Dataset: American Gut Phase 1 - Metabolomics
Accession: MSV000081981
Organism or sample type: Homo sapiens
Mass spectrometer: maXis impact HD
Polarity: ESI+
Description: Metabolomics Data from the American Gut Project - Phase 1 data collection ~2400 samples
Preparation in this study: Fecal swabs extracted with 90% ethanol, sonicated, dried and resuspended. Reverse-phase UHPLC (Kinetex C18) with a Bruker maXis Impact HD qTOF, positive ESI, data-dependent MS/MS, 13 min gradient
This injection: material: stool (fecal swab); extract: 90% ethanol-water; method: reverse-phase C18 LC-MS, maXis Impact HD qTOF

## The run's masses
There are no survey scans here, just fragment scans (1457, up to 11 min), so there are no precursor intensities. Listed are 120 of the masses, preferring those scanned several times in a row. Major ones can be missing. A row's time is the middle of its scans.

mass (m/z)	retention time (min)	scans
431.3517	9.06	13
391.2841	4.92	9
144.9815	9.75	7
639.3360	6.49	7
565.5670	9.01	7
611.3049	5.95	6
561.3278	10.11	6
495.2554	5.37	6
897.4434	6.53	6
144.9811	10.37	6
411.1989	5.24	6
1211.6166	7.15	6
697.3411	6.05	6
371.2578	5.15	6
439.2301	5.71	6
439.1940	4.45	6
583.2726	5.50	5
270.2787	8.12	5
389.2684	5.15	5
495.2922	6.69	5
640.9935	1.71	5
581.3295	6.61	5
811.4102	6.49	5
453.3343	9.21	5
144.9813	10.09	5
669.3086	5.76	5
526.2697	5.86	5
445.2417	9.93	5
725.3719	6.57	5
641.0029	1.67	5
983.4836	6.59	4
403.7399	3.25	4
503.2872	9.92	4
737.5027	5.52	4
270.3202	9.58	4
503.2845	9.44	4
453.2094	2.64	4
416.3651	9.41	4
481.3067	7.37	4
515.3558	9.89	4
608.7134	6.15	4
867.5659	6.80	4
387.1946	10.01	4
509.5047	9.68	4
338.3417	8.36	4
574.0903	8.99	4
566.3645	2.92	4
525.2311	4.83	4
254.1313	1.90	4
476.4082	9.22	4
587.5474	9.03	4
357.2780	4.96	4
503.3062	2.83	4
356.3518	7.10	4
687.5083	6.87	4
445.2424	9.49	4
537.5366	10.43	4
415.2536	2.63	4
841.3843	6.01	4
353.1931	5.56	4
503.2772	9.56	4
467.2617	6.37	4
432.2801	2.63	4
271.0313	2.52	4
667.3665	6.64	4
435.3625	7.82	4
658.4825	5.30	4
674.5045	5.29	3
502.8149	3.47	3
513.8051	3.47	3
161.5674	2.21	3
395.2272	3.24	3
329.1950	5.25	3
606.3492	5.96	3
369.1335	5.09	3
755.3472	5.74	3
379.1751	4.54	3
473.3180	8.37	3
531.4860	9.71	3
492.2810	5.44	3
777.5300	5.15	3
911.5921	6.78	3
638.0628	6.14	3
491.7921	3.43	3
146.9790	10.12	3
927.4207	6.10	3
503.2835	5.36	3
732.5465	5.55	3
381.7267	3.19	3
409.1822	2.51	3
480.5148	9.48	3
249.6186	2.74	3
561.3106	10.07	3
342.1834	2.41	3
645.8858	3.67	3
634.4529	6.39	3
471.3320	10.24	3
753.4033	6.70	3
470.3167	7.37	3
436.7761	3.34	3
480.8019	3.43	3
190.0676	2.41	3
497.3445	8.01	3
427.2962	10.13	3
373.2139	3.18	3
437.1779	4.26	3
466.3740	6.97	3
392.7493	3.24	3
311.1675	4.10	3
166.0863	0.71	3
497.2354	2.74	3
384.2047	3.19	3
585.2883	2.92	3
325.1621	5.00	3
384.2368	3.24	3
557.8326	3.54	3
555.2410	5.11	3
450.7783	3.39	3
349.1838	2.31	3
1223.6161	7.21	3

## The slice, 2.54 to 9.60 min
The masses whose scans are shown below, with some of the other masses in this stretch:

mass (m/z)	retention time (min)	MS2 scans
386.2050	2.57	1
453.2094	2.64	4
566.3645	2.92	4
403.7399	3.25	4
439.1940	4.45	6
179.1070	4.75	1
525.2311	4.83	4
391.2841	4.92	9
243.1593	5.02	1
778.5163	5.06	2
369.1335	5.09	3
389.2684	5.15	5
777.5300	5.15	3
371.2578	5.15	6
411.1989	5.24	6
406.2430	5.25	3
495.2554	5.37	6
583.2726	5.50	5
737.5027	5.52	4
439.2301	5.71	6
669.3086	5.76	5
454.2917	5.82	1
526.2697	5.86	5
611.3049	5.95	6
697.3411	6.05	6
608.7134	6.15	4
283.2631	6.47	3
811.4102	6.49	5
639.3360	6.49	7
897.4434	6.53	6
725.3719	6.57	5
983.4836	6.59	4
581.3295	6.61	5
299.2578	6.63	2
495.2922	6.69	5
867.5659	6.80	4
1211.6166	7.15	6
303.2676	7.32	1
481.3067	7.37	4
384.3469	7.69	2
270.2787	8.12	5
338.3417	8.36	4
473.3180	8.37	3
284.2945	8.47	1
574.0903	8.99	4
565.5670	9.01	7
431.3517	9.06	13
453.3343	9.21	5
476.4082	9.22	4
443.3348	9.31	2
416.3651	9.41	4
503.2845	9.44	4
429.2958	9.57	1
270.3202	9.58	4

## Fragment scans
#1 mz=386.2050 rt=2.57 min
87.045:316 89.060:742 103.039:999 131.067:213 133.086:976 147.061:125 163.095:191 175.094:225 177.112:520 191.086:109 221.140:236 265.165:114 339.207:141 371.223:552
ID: By mass alone: 103.039 C4H7O3+, 89.060 C4H9O2+. Often a marker: 89.060 (polyethylene glycol unit); isomers are possible.

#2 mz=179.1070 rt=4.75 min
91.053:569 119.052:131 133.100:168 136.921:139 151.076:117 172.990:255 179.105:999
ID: Likely formula C11H14O2 ([M+H]+, ion C11H15O2+).

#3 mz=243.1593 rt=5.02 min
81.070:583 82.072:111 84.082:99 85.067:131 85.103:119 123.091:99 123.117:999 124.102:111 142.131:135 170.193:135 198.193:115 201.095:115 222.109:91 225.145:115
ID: Composition C13H23O4+; not identified further. Estimated probability 0.90.
Peaks: 81.070 C6H9+; 123.117 C9H15+
Candidates for C13H22O4 [M+H]+, with the chance of each: COC(=O)C1(CC(C)C)CCCC1OC(C)=O 5%; COC(=O)C1(C)CCC(C(=O)OC)(C(C)C)C1 5%; not listed 90%

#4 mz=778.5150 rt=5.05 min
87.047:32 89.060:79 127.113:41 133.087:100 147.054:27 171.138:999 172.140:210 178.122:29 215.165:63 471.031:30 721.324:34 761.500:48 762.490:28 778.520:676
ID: Composition C36H76NO16+; not identified further. This ion alone may not settle the call. Estimated probability 0.92.
Peaks: 89.060 C4H9O2+; 171.138 C10H19O2+; 215.165 C12H23O3+; 778.520 precursor

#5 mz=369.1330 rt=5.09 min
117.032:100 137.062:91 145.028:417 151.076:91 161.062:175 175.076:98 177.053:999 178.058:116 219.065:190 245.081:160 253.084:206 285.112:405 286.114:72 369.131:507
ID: Level 2: curcumin | C21H20O6 | [M+H]+ | COc1cc(C=CC(=O)CC(=O)C=Cc2ccc(O)c(OC)c2)ccc1O Ambiguous: COc1cc(C=CC(=O)C=C(O)C=Cc2ccc(O)c(OC)c2)ccc1O fits too.
Peaks: 145.028 C9H5O2+; 175.076 C11H11O2+; 177.053 C10H9O3+; 219.065 C12H11O4+; 245.081 C14H13O4+; 253.084 C16H13O3+; 285.112 C17H17O4+ (loss of C4H4O2); 369.131 precursor

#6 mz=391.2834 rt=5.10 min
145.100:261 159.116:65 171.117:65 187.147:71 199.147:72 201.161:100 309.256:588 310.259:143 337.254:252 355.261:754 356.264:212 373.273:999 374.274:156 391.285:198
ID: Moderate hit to 12-Ketolithocholic acid, CC(CCC(=O)O)C1CCC2C3CCC4CC(O)CCC4(C)C3CC(=O)C12C; C24H38O4 as [M+H]+. The formula is firmer than the structure.
Peaks: 145.100 C11H13+; 199.147 C15H19+; 309.256 C23H33+; 337.254 C24H33O+ (loss of 3 H2O); 355.261 C24H35O2+ (loss of 2 H2O); 373.273 C24H37O3+ (loss of H2O); 391.285 precursor

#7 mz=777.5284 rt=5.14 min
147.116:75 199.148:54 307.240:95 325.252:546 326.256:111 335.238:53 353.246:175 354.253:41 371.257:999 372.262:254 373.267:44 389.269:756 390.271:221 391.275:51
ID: Composition C48H73O8+; not identified further. Estimated probability 1.00. Class: Steroids and steroid derivatives.
Peaks: 147.116 C11H15+; 199.148 C15H19+; 307.240 C23H31+; 325.252 C23H33O+; 335.238 C24H31O+; 353.246 C24H33O2+; 371.257 C24H35O3+; 389.269 C24H37O4+

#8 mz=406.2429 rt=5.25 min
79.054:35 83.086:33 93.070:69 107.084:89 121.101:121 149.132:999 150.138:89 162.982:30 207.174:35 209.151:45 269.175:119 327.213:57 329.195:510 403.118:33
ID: Likely formula C19H32O8 ([M+NH4]+, ion C19H36NO8+). Estimated probability 0.95.
Peaks: 93.070 C7H9+; 121.101 C9H13+; 149.132 C11H17+; 269.175 C15H25O4+; 329.195 C17H29O6+ (loss of C2H7NO2)

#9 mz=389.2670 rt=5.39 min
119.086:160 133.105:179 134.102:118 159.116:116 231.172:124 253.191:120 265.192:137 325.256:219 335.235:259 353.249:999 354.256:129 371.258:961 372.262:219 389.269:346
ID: Composition C24H37O4+; not identified further. Estimated probability 0.93.
Peaks: 119.086 C9H11+; 159.116 C12H15+; 335.235 C24H31O+ (loss of 3 H2O); 353.249 C24H33O2+ (loss of 2 H2O); 354.256 C24H34O2+•; 371.258 C24H35O3+ (loss of H2O); 389.269 precursor
Candidates, with the chance of each: 3,12-Diketocholanic acid, CC(CCC(=O)O)C1CCC2C3CCC4CC(=O)CCC4(C)C3CC(=O)C12C as [M+H]+ 24%; CC(CCC(=O)O)C1CCC2C3C(O)C(O)C4CC(O)CCC4(C)C3CC(O)C12C as [M+H-2H2O]+ 8%; 3beta,7alpha,12alpha-Trihydroxychol-5-en-24-oic Acid, CC(CCC(=O)O)C1CCC2C3C(O)C=C4CC(O)CCC4(C)C3CC(O)C12C as [M+H-H2O]+ 4%; not listed 64%

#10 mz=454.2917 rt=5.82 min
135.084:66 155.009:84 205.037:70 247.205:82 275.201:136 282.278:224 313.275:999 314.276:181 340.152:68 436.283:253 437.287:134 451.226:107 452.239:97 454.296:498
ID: lysophosphatidylethanolamine; LPE 16:0; C21H44NO7P; [M+H]+.
Peaks: 155.009 C3H8O5P+; 247.205 C17H27O+; 275.201 C18H27O2+; 282.278 C18H36NO+; 340.152 C13H27NO7P+; 436.283 C21H43NO6P+ (loss of H2O); 454.296 precursor

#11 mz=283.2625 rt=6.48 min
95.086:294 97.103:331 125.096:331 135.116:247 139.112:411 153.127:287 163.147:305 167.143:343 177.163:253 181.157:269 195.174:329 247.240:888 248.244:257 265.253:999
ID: Composition C18H35O2+; not identified further. Estimated probability 1.00.
Peaks: 95.086 C7H11+; 125.096 C8H13O+; 135.116 C10H15+; 139.112 C9H15O+; 153.127 C10H17O+; 167.143 C11H19O+; 181.157 C12H21O+; 195.174 C13H23O+ (loss of C5H12O); 247.240 C18H31+ (loss of 2 H2O); 265.253 C18H33O+ (loss of H2O)

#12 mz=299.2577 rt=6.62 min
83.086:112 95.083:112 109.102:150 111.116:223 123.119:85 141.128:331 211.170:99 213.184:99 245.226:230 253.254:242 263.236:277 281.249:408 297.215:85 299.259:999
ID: Composition C18H35O3+; not identified further. Estimated probability 0.99.
Peaks: 83.086 C6H11+; 109.102 C8H13+; 111.116 C8H15+; 141.128 C9H17O+; 211.170 C13H23O2+ (loss of C5H12O); 213.184 C13H25O2+ (loss of C5H10O); 245.226 C18H29+ (loss of 3 H2O); 263.236 C18H31O+ (loss of 2 H2O); 281.249 C18H33O2+ (loss of H2O); 299.259 precursor
Candidates for C18H34O3 [M+H]+, with the chance of each: 10-Oxooctadecanoic acid, CCCCCCCCC(=O)CCCCCCCCC(=O)O 7%; not listed 93%

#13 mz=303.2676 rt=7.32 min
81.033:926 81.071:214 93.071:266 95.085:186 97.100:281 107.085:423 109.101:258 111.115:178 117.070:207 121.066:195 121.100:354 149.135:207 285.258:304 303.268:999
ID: Composition C21H35O+; not identified further. Estimated probability 0.97.
Peaks: 81.033 C5H5O+; 93.071 C7H9+; 95.085 C7H11+; 107.085 C8H11+; 109.101 C8H13+; 117.070 C9H9+; 121.066 C8H9O+; 121.100 C9H13+; 285.258 C21H33+ (loss of H2O); 303.268 precursor

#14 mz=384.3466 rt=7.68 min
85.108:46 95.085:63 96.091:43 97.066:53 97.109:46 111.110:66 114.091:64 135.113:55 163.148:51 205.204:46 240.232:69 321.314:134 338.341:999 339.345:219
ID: Composition C23H46NO3+; not identified further. Estimated probability 0.99.
Peaks: 95.085 C7H11+; 114.091 C6H12NO+; 163.148 C12H19+; 240.232 C15H30NO+; 321.314 C22H41O+ (loss of CH5NO2); 338.341 C22H44NO+ (loss of CH2O2)

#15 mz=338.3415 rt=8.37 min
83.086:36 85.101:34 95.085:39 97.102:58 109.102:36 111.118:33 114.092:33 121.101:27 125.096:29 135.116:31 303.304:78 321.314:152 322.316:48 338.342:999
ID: Likely formula C22H43NO ([M+H]+, ion C22H44NO+). Estimated probability 0.97.
Peaks: 83.086 C6H11+; 85.101 C6H13+; 95.085 C7H11+; 97.102 C7H13+; 109.102 C8H13+; 114.092 C6H12NO+; 121.101 C9H13+; 125.096 C8H13O+; 135.116 C10H15+; 303.304 C22H39+ (loss of H2O + NH3); 321.314 C22H41O+ (loss of NH3); 338.342 precursor

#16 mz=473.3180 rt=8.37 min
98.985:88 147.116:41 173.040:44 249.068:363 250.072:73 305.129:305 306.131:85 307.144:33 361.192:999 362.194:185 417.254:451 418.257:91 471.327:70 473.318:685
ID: Likely formula C29H45O3P ([M+H]+, ion C29H46O3P+). Estimated probability 0.92.
Peaks: 147.116 C11H15+; 305.129 C17H22O3P+; 361.192 C21H30O3P+; 417.254 C25H38O3P+ (loss of C4H8); 473.318 precursor
Candidates for C29H45O3P [M+H]+, with the chance of each: CC(C)(C)c1ccc(OP(C)(=O)Oc2ccc(C(C)(C)C)cc2C(C)(C)C)c(C(C)(C)C)c1 25%; bis(2,4-ditert-butylphenyl) methyl phosphite, COP(Oc1ccc(C(C)(C)C)cc1C(C)(C)C)Oc1ccc(C(C)(C)C)cc1C(C)(C)C 14%; Cc1cc(C(C)(C)C)c(OP(O)Oc2ccc(C(C)(C)C)cc2C(C)(C)C)c(C(C)(C)C)c1 11%; not listed 50%

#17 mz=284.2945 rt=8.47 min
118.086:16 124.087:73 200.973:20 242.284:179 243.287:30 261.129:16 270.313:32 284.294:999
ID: Composition C18H38NO+; not identified further. Estimated probability 0.95.
Peaks: 242.284 C16H36N+ (loss of C2H2O); 284.294 precursor
Candidates for C18H37NO [M+H]+, with the chance of each: N-hexadecylacetamide, CCCCCCCCCCCCCCCCNC(C)=O 26%; N,N-dioctylacetamide, CCCCCCCCN(CCCCCCCC)C(C)=O 4%; not listed 70%

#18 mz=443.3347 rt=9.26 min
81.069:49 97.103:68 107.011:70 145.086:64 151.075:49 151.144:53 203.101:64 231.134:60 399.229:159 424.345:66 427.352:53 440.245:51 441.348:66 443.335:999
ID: By mass alone: 145.086 C7H13O3+.

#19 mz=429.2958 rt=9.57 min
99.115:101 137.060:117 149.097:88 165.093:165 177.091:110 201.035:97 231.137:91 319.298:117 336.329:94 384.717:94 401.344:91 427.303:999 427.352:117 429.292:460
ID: By mass alone: 149.097 C10H13O+, 137.060 C8H9O2+.

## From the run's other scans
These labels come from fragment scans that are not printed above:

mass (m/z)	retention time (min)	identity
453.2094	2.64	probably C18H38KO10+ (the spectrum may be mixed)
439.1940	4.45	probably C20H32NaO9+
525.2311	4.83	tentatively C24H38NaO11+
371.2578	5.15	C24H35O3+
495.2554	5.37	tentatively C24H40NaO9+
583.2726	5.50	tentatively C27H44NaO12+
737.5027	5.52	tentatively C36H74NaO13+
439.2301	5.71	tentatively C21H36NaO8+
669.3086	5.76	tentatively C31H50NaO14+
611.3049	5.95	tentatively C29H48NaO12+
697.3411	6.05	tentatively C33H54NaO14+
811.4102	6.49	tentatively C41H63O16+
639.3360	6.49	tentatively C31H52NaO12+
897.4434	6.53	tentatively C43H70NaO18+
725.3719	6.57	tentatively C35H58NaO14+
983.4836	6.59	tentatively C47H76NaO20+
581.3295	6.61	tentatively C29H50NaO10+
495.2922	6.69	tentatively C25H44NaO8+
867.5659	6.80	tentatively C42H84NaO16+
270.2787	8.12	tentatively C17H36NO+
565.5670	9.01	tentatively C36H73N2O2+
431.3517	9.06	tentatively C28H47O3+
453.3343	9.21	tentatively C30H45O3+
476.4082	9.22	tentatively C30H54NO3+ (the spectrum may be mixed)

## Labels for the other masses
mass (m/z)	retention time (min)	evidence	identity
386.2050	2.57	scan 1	unknown
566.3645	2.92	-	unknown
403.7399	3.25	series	likely a PEG-type polymer or detergent, one of a series 44.026 Da apart in neutral mass
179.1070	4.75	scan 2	probably C11H14O2 [M+H]+
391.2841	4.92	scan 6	tentatively 12-Ketolithocholic acid or an isomer, C24H38O4 [M+H]+
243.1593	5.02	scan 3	C13H23O4+
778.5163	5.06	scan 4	probably C36H76NO16+
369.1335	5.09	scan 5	putatively curcumin or an isomer, C21H20O6 [M+H]+
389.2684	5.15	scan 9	C24H37O4+
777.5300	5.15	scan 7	C48H73O8+
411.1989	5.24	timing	probably [M+Na]+ of the molecule that gives 406.2430 (C19H32O8)
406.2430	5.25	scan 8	probably C19H32O8 [M+NH4]+
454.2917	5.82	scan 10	LPE 16:0, C21H44NO7P [M+H]+
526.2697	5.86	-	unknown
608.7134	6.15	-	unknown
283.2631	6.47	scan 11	C18H35O2+
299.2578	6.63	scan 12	C18H35O3+
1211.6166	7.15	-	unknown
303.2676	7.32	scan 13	C21H35O+
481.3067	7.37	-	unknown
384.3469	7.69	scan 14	C23H46NO3+
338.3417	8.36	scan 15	probably C22H43NO [M+H]+
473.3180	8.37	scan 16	probably C29H45O3P [M+H]+
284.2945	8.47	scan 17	C18H38NO+
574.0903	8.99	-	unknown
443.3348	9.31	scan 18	unknown
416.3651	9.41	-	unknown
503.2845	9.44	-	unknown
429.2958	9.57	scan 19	unknown
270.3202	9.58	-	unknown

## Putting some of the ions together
- At 5.25 min, 2 masses probably come from one molecule, C19H32O8: 406.2430 [M+NH4]+ and 411.1989 [M+Na]+.